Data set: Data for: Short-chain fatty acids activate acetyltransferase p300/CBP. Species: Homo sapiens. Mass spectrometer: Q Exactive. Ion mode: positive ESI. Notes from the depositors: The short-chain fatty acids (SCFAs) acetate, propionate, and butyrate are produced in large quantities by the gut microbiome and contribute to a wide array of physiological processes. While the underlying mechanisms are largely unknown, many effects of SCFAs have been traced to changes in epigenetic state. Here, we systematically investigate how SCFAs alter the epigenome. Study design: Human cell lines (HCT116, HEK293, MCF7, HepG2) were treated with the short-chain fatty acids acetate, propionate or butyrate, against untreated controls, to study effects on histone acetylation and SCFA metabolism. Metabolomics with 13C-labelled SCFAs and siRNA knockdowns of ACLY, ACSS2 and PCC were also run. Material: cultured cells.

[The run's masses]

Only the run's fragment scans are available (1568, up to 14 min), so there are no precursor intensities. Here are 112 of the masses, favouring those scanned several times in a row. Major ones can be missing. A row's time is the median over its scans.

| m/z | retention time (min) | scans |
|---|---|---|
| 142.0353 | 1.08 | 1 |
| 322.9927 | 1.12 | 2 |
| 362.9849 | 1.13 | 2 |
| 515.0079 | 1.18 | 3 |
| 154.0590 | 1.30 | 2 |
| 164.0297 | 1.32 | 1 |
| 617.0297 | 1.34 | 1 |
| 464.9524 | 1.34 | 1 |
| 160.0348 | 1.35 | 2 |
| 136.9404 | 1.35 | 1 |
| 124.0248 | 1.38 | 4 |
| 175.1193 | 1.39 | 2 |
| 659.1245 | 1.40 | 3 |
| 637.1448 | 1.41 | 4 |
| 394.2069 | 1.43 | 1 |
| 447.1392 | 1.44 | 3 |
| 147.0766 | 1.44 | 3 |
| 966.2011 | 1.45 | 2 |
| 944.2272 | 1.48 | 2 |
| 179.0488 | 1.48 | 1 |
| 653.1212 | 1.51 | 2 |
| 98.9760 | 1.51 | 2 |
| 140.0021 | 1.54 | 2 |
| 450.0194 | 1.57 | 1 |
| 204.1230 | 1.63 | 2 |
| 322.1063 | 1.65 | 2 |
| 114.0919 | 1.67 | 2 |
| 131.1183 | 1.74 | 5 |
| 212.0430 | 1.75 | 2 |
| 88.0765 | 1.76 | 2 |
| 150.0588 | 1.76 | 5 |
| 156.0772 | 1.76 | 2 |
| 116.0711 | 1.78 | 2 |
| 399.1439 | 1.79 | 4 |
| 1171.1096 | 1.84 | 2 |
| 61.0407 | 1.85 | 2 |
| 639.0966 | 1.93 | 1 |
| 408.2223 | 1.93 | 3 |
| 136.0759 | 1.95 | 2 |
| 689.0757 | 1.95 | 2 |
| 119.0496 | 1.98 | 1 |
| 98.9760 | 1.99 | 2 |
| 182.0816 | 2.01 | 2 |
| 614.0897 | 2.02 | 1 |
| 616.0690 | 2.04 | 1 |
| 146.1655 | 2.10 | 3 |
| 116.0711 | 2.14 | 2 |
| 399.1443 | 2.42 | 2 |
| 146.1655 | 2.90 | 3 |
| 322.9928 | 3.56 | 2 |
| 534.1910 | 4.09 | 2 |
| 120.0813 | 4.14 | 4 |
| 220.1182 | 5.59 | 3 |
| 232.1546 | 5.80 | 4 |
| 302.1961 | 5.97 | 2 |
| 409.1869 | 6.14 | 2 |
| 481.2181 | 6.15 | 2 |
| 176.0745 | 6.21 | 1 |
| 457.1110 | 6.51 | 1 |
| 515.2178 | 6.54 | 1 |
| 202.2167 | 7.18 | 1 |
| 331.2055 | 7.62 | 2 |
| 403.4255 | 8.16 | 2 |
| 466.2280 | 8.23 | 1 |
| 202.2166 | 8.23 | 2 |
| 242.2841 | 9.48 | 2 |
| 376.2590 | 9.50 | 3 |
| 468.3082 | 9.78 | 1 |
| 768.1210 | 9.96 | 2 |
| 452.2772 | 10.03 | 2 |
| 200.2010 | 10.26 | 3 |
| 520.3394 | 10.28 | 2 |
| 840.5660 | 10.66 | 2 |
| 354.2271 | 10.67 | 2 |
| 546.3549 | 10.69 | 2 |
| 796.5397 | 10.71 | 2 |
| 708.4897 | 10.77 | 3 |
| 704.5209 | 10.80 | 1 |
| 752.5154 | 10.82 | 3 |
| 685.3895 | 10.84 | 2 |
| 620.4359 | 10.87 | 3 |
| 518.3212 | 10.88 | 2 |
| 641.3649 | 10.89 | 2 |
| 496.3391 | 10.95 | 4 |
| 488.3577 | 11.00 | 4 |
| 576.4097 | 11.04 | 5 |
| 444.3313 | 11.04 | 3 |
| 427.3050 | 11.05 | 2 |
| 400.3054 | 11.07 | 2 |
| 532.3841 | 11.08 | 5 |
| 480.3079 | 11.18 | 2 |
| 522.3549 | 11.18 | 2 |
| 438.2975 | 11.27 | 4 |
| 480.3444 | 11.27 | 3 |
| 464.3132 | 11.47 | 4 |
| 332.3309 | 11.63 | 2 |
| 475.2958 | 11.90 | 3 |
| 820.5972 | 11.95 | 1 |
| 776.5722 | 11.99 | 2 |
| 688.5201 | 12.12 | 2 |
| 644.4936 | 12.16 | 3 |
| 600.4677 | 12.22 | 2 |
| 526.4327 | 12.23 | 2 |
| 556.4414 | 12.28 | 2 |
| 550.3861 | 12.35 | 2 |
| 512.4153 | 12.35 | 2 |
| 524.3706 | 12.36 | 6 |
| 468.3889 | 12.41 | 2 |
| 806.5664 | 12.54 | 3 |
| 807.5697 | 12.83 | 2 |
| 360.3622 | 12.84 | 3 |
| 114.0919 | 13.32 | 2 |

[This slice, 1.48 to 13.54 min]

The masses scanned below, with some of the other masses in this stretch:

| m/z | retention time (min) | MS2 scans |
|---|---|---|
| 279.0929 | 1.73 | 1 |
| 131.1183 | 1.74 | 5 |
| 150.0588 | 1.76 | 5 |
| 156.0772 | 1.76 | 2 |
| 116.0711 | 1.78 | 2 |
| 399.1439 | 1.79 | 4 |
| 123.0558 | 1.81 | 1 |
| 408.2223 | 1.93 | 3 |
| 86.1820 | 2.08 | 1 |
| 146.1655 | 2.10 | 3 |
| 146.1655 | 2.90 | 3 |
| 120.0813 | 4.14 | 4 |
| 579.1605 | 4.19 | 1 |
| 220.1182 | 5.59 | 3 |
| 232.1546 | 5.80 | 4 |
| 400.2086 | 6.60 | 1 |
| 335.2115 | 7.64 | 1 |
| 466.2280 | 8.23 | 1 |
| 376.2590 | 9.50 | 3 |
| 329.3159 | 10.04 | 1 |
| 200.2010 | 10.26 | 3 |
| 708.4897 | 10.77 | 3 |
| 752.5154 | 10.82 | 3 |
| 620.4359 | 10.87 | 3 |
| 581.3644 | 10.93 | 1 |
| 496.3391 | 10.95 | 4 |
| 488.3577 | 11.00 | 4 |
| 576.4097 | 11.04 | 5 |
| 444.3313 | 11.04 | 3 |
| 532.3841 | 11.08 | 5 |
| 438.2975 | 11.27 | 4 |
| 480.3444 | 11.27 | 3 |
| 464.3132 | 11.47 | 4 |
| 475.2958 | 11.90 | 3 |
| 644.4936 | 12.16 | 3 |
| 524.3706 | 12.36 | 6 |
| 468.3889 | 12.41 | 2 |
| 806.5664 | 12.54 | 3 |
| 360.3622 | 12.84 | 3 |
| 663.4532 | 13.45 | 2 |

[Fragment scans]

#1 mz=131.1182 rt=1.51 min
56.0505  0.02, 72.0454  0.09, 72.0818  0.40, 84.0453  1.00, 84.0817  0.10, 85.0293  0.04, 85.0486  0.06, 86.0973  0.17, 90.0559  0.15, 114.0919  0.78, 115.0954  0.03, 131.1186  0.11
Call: Tentatively N-acetylputrescine, CC(=O)NCCCCN (C6H14N2O, [M+H]+).
Chance of each structure for C6H14N2O [M+H]+:
  N-acetylputrescine, CC(=O)NCCCCN 61%
  not listed 39%
Assigned peaks:
  72.0454 = C3H6NO+
  72.0818 = C4H10N+
  84.0817 = C5H10N+
  86.0973 = C5H12N+
  114.0919 = C6H12NO+
  131.1186 = C6H15N2O+ (precursor)

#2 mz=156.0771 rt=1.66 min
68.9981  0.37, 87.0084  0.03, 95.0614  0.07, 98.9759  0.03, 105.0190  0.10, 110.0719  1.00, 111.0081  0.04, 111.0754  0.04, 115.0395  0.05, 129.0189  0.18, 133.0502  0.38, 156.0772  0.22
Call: [M+H]+ of C6H9N3O2, probably histidine, NC(Cc1c[nH]cn1)C(=O)O. Class: Carboxylic acids and derivatives.
Chance of each structure for C6H9N3O2 [M+H]+:
  histidine, NC(Cc1c[nH]cn1)C(=O)O 85%
  [2-amino-2-(1H-imidazol-5-yl)ethyl] formate, NC(COC=O)c1cnc[nH]1 4%
  not listed 11%
Assigned peaks:
  68.9981 = C3HO2+
  95.0614 = C5H7N2+
  110.0719 = C5H8N3+ histidine immonium
  156.0772 = C6H10N3O2+ (precursor)

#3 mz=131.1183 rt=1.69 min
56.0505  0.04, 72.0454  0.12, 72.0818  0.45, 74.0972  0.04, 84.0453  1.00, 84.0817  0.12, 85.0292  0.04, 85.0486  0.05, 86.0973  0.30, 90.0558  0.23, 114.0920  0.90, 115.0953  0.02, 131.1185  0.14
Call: Composition C6H15N2O+; not identified further. A better scan would help confirm this.
Assigned peaks:
  56.0505 = C3H6N+
  72.0454 = C3H6NO+
  72.0818 = C4H10N+
  84.0817 = C5H10N+
  86.0973 = C5H12N+
  114.0920 = C6H12NO+
  131.1185 = C6H15N2O+ (precursor)

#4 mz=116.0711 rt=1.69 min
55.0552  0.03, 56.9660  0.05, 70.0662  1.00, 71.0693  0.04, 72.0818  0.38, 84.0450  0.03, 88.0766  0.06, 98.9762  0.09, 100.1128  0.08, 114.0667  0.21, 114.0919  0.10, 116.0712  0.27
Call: [M+H]+ of C5H9NO2; a weak lead is Proline, O=C(O)C1CCCN1 or something close to it. Class: Carboxylic acids and derivatives.
Chance of each structure for C5H9NO2 [M+H]+:
  Proline, O=C(O)C1CCCN1 47%
  not listed 53%
Assigned peaks:
  70.0662 = C4H8N+
  72.0818 = C4H10N+
  88.0766 = C4H10NO+
  116.0712 = C5H10NO2+ (precursor)

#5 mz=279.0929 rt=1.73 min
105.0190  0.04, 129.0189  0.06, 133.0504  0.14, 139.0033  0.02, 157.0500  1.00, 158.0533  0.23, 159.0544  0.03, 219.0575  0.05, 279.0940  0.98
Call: Best ion formula, uncertain: C18H16OP+. Some main peaks are unassigned, so the spectrum may be mixed.

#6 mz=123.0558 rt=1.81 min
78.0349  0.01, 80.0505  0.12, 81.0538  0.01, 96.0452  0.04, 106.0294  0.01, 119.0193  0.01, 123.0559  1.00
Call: [M+H]+ of C6H6N2O, probably Nicotinamide, NC(=O)c1cccnc1.
Chance of each structure for C6H6N2O [M+H]+:
  Nicotinamide, NC(=O)c1cccnc1 90%
  not listed 10%
Assigned peaks:
  78.0349 = C5H4N+
  80.0505 = C5H6N+
  96.0452 = C5H6NO+
  106.0294 = C6H4NO+
  123.0559 = C6H7N2O+ (precursor)

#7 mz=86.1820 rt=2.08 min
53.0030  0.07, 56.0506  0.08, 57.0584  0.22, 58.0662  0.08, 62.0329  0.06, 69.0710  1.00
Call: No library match. No confident formula.

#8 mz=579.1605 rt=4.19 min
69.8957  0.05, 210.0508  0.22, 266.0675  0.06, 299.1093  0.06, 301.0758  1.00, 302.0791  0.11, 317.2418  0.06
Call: Best ion formula, uncertain: C36H30NaO2P2+. This ion alone may not settle the call.

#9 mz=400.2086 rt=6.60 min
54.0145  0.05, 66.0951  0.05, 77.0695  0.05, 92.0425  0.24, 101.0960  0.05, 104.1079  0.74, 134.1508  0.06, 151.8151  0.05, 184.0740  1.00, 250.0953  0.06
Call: A weak lead: LPC 8:0;O, C16H34NO8P, [M+H]+.
Assigned peaks:
  101.0960 = C6H13O+
  104.1079 = C5H14NO+
  184.0740 = C5H15NO4P+

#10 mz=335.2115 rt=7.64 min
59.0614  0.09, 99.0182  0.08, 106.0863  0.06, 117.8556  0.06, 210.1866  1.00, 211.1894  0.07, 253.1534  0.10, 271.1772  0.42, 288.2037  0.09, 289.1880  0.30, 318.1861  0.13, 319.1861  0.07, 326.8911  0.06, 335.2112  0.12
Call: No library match. Candidate ion formulas, none certain: C14H31N4O3S+, score 0.09. Losses from the precursor: NH3 to 318.1861. Small ions: 106.0863 C4H12NO2+, 59.0614 C2H7N2+.

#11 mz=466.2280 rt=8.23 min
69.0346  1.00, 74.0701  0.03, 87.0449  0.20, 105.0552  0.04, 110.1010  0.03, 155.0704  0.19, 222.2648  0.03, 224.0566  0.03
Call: Tentatively CC(O)CC(=O)OC(C)CC(=O)OC(C)CC(=O)OC(C)CC(=O)OC(C)CC(=O)O (C20H32O11, [M+NH4]+). Class: Carboxylic acids and derivatives.
Chance of each structure for C20H32O11 [M+NH4]+:
  CC(O)CC(=O)OC(C)CC(=O)OC(C)CC(=O)OC(C)CC(=O)OC(C)CC(=O)O 65%
  not listed 35%
Assigned peaks:
  69.0346 = C4H5O+
  87.0449 = C4H7O2+
  155.0704 = C8H11O3+

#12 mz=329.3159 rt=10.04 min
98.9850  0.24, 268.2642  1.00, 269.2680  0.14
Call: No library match. Candidate ion formulas, none certain: C19H41N2O2+, score 0.25.

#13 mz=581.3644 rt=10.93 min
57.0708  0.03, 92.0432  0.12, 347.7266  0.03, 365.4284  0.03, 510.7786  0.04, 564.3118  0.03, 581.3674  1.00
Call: Composition C30H54NaO9+; not identified further. This ion alone may not settle the call.

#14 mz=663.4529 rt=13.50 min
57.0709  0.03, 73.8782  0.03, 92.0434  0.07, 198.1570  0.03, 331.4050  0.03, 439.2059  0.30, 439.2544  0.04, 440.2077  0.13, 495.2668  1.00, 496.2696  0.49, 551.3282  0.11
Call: [M+H]+ of C42H63O4P, probably Tris(2,4-di-tert-butylphenyl)phosphate, CC(C)(C)c1ccc(OP(=O)(Oc2ccc(C(C)(C)C)cc2C(C)(C)C)Oc2ccc(C(C)(C)C)cc2C(C)(C)C)c(C(C)(C)C)c1.
Chance of each structure for C42H63O4P [M+H]+:
  Tris(2,4-di-tert-butylphenyl)phosphate, CC(C)(C)c1ccc(OP(=O)(Oc2ccc(C(C)(C)C)cc2C(C)(C)C)Oc2ccc(C(C)(C)C)cc2C(C)(C)C)c(C(C)(C)C)c1 80%
  not listed 20%
Assigned peaks:
  439.2059 = C26H32O4P+
  495.2668 = C30H40O4P+
  551.3282 = C34H48O4P+

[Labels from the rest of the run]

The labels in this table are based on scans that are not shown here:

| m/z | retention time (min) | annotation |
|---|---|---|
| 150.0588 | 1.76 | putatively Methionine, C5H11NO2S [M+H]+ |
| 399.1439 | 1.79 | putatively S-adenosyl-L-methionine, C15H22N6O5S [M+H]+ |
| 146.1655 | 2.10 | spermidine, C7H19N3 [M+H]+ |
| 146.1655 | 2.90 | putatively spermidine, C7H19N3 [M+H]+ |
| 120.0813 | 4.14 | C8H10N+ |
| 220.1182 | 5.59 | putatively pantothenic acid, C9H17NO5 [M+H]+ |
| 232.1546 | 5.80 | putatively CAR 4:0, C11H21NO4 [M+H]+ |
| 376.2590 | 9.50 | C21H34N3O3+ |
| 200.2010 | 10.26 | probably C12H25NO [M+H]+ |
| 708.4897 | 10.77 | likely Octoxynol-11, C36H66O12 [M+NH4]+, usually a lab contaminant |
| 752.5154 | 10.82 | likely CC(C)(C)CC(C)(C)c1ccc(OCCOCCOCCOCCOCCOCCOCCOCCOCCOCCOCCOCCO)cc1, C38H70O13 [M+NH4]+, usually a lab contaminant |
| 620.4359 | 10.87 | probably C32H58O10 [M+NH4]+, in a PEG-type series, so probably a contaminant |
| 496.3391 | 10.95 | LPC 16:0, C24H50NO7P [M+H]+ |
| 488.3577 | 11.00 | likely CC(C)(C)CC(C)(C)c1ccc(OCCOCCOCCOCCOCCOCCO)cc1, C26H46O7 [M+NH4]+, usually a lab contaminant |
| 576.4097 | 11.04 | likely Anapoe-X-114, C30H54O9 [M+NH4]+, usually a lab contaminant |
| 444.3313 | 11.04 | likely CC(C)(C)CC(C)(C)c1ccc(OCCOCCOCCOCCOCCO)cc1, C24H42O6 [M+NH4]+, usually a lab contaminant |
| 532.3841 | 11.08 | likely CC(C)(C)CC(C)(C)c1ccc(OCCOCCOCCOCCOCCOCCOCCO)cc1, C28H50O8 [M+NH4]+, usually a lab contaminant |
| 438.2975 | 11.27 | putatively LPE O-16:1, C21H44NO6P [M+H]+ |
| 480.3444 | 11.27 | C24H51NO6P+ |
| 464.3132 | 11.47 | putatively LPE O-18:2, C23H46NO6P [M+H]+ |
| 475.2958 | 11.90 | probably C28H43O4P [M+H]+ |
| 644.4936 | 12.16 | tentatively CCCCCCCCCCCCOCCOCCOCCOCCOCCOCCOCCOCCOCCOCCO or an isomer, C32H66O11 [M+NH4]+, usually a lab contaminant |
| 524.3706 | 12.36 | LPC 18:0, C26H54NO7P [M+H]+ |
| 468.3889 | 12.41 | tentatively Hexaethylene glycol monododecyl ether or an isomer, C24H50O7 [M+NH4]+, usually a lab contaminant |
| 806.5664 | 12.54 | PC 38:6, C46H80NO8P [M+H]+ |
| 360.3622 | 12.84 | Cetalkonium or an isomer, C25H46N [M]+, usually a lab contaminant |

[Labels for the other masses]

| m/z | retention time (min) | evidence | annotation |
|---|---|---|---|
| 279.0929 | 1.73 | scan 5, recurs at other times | tentatively C18H16OP+ (the spectrum may be mixed) (perhaps background, or a peak's tail) |
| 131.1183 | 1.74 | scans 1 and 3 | tentatively N-acetylputrescine, C6H14N2O [M+H]+ |
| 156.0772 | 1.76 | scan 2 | likely histidine, C6H9N3O2 [M+H]+ |
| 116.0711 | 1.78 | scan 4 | tentatively Proline or an isomer, C5H9NO2 [M+H]+ |
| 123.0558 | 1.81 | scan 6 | likely Nicotinamide, C6H6N2O [M+H]+ |
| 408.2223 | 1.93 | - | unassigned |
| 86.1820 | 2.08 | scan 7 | unassigned |
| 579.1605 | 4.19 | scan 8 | tentatively C36H30NaO2P2+ |
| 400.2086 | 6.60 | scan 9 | tentatively LPC 8:0;O, C16H34NO8P [M+H]+ |
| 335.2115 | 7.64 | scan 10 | unassigned |
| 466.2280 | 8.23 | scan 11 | tentatively CC(O)CC(=O)OC(C)CC(=O)OC(C)CC(=O)OC(C)CC(=O)OC(C)CC(=O)O, C20H32O11 [M+NH4]+ |
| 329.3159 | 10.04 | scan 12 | unassigned |
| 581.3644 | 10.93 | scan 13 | probably C30H54NaO9+ |
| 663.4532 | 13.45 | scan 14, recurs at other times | likely Tris(2,4-di-tert-butylphenyl)phosphate, C42H63O4P [M+H]+, usually a lab contaminant (perhaps background, or a peak's tail) |